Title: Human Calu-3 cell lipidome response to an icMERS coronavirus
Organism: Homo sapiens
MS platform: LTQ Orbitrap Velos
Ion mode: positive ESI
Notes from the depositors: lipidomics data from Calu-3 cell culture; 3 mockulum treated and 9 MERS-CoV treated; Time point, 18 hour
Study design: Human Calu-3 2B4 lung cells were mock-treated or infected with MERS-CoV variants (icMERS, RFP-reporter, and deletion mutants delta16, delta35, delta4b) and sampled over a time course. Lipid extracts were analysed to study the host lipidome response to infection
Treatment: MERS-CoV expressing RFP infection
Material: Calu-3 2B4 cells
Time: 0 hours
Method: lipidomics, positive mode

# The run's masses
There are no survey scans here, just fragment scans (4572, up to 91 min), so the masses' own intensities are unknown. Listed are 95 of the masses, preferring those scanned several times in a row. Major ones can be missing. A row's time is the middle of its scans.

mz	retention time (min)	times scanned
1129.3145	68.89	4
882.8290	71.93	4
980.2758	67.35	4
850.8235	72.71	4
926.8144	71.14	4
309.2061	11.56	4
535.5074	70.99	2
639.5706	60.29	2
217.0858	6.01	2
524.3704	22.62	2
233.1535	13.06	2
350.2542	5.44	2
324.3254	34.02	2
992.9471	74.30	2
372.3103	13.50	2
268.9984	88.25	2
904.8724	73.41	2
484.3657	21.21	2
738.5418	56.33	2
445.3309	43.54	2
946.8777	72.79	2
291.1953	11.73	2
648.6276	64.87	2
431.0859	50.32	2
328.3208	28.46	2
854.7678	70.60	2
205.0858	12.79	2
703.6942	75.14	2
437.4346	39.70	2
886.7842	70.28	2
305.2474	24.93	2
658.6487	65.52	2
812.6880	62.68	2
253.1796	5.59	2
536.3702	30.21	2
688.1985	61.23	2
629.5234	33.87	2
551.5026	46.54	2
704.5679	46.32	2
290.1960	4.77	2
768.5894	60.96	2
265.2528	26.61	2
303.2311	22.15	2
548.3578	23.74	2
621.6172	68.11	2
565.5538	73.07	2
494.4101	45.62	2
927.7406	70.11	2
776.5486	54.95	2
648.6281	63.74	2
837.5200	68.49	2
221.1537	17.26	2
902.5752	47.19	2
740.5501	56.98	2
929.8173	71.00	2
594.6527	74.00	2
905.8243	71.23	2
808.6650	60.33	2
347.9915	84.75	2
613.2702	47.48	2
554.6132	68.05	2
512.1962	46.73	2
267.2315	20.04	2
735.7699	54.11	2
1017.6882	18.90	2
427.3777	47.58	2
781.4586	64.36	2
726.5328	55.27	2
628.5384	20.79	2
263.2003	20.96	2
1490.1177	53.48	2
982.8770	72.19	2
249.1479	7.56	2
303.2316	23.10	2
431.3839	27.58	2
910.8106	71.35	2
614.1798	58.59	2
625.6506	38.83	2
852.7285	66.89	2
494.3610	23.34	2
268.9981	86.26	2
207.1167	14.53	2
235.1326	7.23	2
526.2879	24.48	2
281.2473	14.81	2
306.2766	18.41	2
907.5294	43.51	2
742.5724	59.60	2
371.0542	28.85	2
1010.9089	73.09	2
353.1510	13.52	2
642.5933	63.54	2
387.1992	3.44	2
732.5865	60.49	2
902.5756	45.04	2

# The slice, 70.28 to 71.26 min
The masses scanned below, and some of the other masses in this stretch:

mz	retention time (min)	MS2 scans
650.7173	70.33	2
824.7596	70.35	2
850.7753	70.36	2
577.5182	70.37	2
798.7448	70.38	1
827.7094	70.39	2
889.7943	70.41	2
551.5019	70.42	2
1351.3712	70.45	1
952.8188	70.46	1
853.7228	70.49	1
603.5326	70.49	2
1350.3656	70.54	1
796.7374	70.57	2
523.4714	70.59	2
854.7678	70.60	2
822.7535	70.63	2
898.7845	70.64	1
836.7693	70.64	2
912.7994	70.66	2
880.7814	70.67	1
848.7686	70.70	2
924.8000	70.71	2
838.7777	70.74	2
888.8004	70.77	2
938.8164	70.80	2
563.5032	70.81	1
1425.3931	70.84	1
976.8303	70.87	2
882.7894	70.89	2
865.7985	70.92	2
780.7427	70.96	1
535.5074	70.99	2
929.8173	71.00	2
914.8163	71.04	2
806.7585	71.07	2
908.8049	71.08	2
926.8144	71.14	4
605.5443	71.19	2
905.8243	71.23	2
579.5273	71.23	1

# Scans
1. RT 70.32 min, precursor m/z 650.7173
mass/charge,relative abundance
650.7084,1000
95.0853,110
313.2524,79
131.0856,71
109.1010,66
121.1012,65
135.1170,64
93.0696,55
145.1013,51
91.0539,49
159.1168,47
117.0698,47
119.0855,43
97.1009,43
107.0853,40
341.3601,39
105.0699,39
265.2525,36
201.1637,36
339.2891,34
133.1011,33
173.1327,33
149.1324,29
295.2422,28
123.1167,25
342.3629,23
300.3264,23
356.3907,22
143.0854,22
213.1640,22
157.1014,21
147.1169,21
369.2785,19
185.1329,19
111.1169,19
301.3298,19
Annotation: Reads as inorganic or metal-containing ion. This scan alone may not settle the call.

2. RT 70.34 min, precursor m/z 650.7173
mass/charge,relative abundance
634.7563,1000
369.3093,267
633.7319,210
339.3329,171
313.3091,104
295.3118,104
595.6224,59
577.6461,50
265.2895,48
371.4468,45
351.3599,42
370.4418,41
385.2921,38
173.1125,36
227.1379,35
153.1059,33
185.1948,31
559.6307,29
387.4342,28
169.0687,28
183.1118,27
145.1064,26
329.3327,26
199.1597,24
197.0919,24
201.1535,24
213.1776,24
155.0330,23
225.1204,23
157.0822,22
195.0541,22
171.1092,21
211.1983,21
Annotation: Reads as inorganic or metal-containing ion. This scan alone may not settle the call.

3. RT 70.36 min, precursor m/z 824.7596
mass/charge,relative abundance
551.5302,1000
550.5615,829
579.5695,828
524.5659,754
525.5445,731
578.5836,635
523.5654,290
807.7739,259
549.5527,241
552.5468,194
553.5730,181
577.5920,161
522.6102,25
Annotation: Ion formula probably C51H100NO6+. What was isolated is the M+2 isotope of that ion.

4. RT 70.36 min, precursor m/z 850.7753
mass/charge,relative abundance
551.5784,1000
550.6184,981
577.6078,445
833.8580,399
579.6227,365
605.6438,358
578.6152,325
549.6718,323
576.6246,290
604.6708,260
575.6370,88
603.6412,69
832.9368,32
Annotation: Ion formula probably C53H102NO6+. What was isolated is the M+2 isotope of that ion.

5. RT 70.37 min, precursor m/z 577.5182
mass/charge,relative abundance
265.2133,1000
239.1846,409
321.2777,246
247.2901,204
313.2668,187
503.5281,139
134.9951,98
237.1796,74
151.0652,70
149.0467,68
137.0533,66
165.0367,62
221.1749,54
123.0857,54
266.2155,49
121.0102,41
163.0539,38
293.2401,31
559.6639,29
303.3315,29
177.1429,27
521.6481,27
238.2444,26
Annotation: Ion formula probably C37H69O4+. This scan alone may not settle the call.

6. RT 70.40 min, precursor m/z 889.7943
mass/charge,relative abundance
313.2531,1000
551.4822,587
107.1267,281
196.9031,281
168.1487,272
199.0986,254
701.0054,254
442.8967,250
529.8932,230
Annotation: Ion formula probably C55H105N2O6+. Another ion of the same compound would help confirm this.

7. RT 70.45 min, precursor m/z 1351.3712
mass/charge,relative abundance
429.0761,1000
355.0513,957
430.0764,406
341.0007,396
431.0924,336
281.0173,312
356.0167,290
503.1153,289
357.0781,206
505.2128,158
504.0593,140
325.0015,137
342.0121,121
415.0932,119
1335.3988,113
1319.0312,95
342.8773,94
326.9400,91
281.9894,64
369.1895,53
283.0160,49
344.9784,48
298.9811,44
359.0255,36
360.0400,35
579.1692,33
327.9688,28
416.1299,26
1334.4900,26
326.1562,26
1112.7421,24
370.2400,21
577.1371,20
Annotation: Reads as siloxane background ion. This scan alone may not settle the call.

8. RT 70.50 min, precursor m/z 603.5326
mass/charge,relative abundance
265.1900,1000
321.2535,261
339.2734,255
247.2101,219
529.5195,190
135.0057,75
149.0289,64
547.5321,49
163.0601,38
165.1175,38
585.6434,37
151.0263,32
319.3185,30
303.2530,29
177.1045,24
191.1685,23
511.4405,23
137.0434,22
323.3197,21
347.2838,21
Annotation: Ion formula C39H71O4+; adduct and structure open. This scan alone may not settle the call.

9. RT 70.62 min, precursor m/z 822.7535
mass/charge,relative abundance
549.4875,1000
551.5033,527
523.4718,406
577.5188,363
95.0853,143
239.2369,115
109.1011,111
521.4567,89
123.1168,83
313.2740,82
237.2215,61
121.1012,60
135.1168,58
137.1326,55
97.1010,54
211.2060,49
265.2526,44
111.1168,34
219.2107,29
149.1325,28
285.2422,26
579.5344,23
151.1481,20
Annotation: Level 3: TG 48:1 | C51H96O6 | [M+NH4]+.
Peak formulas, by exact mass: m/z 95.0853 C7H11+ | m/z 97.1010 C7H13+ | m/z 109.1011 C8H13+ | m/z 121.1012 C9H13+ | m/z 123.1168 C9H15+ | m/z 135.1168 C10H15+ | m/z 137.1326 C10H17+ | m/z 211.2060 C14H27O+ | m/z 237.2215 C16H29O+ | m/z 239.2369 C16H31O+ | m/z 265.2526 C18H33O+ | m/z 313.2740 C19H37O3+ | m/z 521.4567 C33H61O4+ | m/z 523.4718 C33H63O4+ | m/z 549.4875 C35H65O4+ | m/z 551.5033 C35H67O4+ | m/z 577.5188 C37H69O4+

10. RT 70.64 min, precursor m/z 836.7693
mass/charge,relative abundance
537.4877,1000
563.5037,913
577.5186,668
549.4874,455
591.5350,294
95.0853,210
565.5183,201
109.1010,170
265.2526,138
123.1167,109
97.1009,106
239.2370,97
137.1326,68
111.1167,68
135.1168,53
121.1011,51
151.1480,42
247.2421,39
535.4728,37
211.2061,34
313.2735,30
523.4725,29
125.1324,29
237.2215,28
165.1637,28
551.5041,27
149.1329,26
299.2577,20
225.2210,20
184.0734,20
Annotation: triacylglycerol; TG 49:1; C52H98O6; [M+NH4]+.
Peak formulas, by exact mass: m/z 95.0853 C7H11+ | m/z 97.1009 C7H13+ | m/z 109.1010 C8H13+ | m/z 111.1167 C8H15+ | m/z 121.1011 C9H13+ | m/z 123.1167 C9H15+ | m/z 135.1168 C10H15+ | m/z 137.1326 C10H17+ | m/z 151.1480 C11H19+ | m/z 239.2370 C16H31O+ | m/z 265.2526 C18H33O+ | m/z 537.4877 C34H65O4+ | m/z 549.4874 C35H65O4+ | m/z 563.5037 C36H67O4+ | m/z 565.5183 C36H69O4+ | m/z 577.5186 C37H69O4+ | m/z 591.5350 C38H71O4+

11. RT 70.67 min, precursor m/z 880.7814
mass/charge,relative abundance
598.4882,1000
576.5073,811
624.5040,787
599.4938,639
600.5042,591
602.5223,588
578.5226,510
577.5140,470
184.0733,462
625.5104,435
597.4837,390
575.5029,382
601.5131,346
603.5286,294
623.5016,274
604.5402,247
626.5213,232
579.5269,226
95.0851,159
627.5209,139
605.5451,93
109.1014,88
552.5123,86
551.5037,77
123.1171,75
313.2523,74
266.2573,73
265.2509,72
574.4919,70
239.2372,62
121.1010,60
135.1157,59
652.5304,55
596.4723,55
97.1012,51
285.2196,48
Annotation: By mass alone: 123.1171 C9H15+, 121.1010 C9H13+, 109.1014 C8H13+, 97.1012 C7H13+, 95.0851 C7H11+.

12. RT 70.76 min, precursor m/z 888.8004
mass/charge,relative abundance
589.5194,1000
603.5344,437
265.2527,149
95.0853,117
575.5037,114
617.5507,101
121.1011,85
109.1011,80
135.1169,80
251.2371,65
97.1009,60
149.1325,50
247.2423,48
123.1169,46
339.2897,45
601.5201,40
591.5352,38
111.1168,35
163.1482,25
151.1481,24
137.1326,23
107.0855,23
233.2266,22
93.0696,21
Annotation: triacylglycerol; TG 53:3; C56H102O6; [M+NH4]+.
Peak formulas, by exact mass: m/z 95.0853 C7H11+ | m/z 97.1009 C7H13+ | m/z 109.1011 C8H13+ | m/z 121.1011 C9H13+ | m/z 123.1169 C9H15+ | m/z 135.1169 C10H15+ | m/z 149.1325 C11H17+ | m/z 247.2423 C18H31+ | m/z 251.2371 C17H31O+ | m/z 265.2527 C18H33O+ | m/z 339.2897 C21H39O3+ | m/z 575.5037 C37H67O4+ | m/z 589.5194 C38H69O4+ | m/z 603.5344 C39H71O4+ | m/z 617.5507 C40H73O4+

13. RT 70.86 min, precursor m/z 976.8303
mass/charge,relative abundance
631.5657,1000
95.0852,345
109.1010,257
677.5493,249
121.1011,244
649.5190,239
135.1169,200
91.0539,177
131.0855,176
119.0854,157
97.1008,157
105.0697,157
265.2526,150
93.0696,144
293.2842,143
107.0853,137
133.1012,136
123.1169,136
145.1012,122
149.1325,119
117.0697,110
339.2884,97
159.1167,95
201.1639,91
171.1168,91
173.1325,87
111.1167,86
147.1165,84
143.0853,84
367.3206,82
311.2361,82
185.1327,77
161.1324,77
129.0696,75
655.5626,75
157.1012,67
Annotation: Lipid: TG 60:8 (C63H106O6, [M+NH4]+).
Peak formulas, by exact mass: m/z 91.0539 C7H7+ | m/z 93.0696 C7H9+ | m/z 95.0852 C7H11+ | m/z 97.1008 C7H13+ | m/z 105.0697 C8H9+ | m/z 107.0853 C8H11+ | m/z 109.1010 C8H13+ | m/z 111.1167 C8H15+ | m/z 117.0697 C9H9+ | m/z 119.0854 C9H11+ | m/z 121.1011 C9H13+ | m/z 123.1169 C9H15+ | m/z 129.0696 C10H9+ | m/z 131.0855 C10H11+ | m/z 133.1012 C10H13+ | m/z 135.1169 C10H15+ | m/z 143.0853 C11H11+ | m/z 145.1012 C11H13+ | m/z 147.1165 C11H15+ | m/z 149.1325 C11H17+ | m/z 157.1012 C12H13+ | m/z 159.1167 C12H15+ | m/z 161.1324 C12H17+ | m/z 171.1168 C13H15+ | m/z 173.1325 C13H17+ | m/z 185.1327 C14H17+ | m/z 201.1639 C15H21+ | m/z 265.2526 C18H33O+ | m/z 293.2842 C20H37O+ | m/z 311.2361 C22H31O+ | m/z 339.2884 C21H39O3+ | m/z 367.3206 C23H43O3+ | m/z 631.5657 C41H75O4+ | m/z 649.5190 C43H69O4+ | m/z 677.5493 C45H73O4+

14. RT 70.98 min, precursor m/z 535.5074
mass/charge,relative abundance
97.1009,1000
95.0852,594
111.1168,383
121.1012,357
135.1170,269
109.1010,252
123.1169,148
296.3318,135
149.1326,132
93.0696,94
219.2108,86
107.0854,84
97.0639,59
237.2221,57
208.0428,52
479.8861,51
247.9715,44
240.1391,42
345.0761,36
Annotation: Formula C35H66O3 ([M+H]+), rings plus double bonds: 3. No structure assigned.
Peak formulas, by exact mass: m/z 93.0696 C7H9+ | m/z 95.0852 C7H11+ | m/z 97.0639 C6H9O+ | m/z 97.1009 C7H13+ | m/z 107.0854 C8H11+ | m/z 109.1010 C8H13+ | m/z 111.1168 C8H15+ | m/z 121.1012 C9H13+ | m/z 123.1169 C9H15+ | m/z 135.1170 C10H15+ | m/z 149.1326 C11H17+ | m/z 219.2108 C16H27+ | m/z 237.2221 C16H29O+

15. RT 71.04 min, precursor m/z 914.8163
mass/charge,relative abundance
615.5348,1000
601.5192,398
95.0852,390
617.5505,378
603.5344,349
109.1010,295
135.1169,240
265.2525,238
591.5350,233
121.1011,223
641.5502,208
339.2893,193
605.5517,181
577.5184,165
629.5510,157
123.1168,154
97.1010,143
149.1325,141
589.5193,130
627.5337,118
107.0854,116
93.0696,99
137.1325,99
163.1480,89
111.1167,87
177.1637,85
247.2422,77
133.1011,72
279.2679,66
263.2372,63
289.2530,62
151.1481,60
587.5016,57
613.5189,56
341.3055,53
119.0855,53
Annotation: [M+NH4]+ of TG 55:4, C58H104O6 (rule-based lipid annotation).
Peak formulas, by exact mass: m/z 93.0696 C7H9+ | m/z 95.0852 C7H11+ | m/z 97.1010 C7H13+ | m/z 107.0854 C8H11+ | m/z 109.1010 C8H13+ | m/z 111.1167 C8H15+ | m/z 119.0855 C9H11+ | m/z 121.1011 C9H13+ | m/z 123.1168 C9H15+ | m/z 133.1011 C10H13+ | m/z 135.1169 C10H15+ | m/z 137.1325 C10H17+ | m/z 149.1325 C11H17+ | m/z 151.1481 C11H19+ | m/z 163.1480 C12H19+ | m/z 177.1637 C13H21+ | m/z 247.2422 C18H31+ | m/z 263.2372 C18H31O+ | m/z 265.2525 C18H33O+ | m/z 279.2679 C19H35O+ | m/z 289.2530 C20H33O+ | m/z 339.2893 C21H39O3+ | m/z 341.3055 C21H41O3+ | m/z 577.5184 C37H69O4+ | m/z 587.5016 C38H67O4+ | m/z 589.5193 C38H69O4+ | m/z 591.5350 C38H71O4+ | m/z 601.5192 C39H69O4+ | m/z 603.5344 C39H71O4+ | m/z 605.5517 C39H73O4+ | m/z 613.5189 C40H69O4+ | m/z 615.5348 C40H71O4+ | m/z 617.5505 C40H73O4+ | m/z 627.5337 C41H71O4+ | m/z 629.5510 C41H73O4+ | m/z 641.5502 C42H73O4+

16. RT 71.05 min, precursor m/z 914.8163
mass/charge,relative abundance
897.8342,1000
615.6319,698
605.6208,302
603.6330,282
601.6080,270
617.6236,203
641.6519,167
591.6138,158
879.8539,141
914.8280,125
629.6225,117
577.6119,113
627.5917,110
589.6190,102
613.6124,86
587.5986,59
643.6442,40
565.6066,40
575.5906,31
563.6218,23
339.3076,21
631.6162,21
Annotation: Ion formula probably C58H108NO6+.

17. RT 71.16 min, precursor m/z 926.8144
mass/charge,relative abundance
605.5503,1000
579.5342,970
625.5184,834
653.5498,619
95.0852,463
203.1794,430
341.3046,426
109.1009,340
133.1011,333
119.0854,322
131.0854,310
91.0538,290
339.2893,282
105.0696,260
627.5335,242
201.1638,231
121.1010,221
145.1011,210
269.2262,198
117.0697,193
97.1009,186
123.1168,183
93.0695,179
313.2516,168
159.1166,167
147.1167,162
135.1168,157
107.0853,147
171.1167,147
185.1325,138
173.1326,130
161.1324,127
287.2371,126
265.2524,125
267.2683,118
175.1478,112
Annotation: Lipid: TG 56:5 (C59H104O6, [M+NH4]+). Sum composition; the individual chains are not resolved.
Peak formulas, by exact mass: m/z 91.0538 C7H7+ | m/z 93.0695 C7H9+ | m/z 95.0852 C7H11+ | m/z 97.1009 C7H13+ | m/z 105.0696 C8H9+ | m/z 107.0853 C8H11+ | m/z 109.1009 C8H13+ | m/z 117.0697 C9H9+ | m/z 119.0854 C9H11+ | m/z 121.1010 C9H13+ | m/z 123.1168 C9H15+ | m/z 131.0854 C10H11+ | m/z 133.1011 C10H13+ | m/z 135.1168 C10H15+ | m/z 145.1011 C11H13+ | m/z 147.1167 C11H15+ | m/z 159.1166 C12H15+ | m/z 161.1324 C12H17+ | m/z 171.1167 C13H15+ | m/z 173.1326 C13H17+ | m/z 175.1478 C13H19+ | m/z 185.1325 C14H17+ | m/z 201.1638 C15H21+ | m/z 203.1794 C15H23+ | m/z 265.2524 C18H33O+ | m/z 267.2683 C18H35O+ | m/z 269.2262 C20H29+ | m/z 287.2371 C20H31O+ | m/z 313.2516 C22H33O+ | m/z 339.2893 C21H39O3+ | m/z 341.3046 C21H41O3+ | m/z 579.5342 C37H71O4+ | m/z 605.5503 C39H73O4+ | m/z 625.5184 C41H69O4+ | m/z 627.5335 C41H71O4+ | m/z 653.5498 C43H73O4+

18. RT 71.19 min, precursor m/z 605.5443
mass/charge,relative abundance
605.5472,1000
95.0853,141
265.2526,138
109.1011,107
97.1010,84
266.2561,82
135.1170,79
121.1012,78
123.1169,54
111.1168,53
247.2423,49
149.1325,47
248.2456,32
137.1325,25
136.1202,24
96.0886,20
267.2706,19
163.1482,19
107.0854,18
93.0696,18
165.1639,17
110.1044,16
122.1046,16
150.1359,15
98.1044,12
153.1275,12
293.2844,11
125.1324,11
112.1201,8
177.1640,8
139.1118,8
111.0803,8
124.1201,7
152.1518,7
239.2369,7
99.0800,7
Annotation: By mass alone: 165.1639 C12H21+, 163.1482 C12H19+, 153.1275 C10H17O+, 149.1325 C11H17+, 139.1118 C9H15O+, 137.1325 C10H17+, 135.1170 C10H15+, 125.1324 C9H17+, 123.1169 C9H15+, 121.1012 C9H13+, 111.1168 C8H15+, 111.0803 C7H11O+, 109.1011 C8H13+, 107.0854 C8H11+, 97.1010 C7H13+, 95.0853 C7H11+, 93.0696 C7H9+.

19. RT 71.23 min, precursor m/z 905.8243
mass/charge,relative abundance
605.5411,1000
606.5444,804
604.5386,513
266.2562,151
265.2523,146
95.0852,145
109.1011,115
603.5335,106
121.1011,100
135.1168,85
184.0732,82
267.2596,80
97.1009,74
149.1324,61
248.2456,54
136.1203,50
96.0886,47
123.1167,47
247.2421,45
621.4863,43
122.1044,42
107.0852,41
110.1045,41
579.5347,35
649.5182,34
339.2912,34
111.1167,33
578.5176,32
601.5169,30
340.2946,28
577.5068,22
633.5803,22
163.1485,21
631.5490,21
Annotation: By mass alone: 149.1324 C11H17+, 135.1168 C10H15+, 121.1011 C9H13+, 109.1011 C8H13+, 97.1009 C7H13+, 95.0852 C7H11+.

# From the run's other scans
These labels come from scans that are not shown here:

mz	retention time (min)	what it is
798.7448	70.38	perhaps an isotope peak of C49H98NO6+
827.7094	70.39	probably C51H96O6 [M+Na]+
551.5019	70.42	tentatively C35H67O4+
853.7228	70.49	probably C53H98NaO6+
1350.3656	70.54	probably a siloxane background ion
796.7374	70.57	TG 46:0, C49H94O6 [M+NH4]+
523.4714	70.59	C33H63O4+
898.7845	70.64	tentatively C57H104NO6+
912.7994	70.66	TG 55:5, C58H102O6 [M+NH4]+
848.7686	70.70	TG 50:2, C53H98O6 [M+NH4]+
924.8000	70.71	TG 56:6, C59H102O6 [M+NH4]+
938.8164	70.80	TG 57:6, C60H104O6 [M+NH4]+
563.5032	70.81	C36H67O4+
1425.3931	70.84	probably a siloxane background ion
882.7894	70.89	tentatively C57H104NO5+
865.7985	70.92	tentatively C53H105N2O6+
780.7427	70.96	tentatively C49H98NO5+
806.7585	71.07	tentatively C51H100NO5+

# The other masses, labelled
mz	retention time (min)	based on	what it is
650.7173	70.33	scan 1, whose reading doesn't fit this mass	unknown
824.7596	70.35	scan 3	perhaps an isotope peak of C51H100NO6+
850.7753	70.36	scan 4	perhaps an isotope peak of C53H102NO6+
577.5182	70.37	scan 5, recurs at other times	tentatively C37H69O4+ (perhaps background, or a peak's tail)
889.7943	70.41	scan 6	tentatively C55H105N2O6+
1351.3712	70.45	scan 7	probably a siloxane background ion
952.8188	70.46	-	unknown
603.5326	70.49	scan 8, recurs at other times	probably C39H71O4+ (perhaps background, or a peak's tail)
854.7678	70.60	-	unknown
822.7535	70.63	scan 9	TG 48:1, C51H96O6 [M+NH4]+
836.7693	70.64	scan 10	TG 49:1, C52H98O6 [M+NH4]+
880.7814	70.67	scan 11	unknown
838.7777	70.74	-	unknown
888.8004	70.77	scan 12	TG 53:3, C56H102O6 [M+NH4]+
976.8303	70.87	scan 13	TG 60:8, C63H106O6 [M+NH4]+
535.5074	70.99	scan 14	probably C35H66O3 [M+H]+
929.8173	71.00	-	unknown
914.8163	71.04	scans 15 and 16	TG 55:4, C58H104O6 [M+NH4]+
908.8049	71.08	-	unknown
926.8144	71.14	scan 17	TG 56:5, C59H104O6 [M+NH4]+
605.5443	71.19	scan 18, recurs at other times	unknown (perhaps background, or a peak's tail)
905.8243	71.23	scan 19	unknown
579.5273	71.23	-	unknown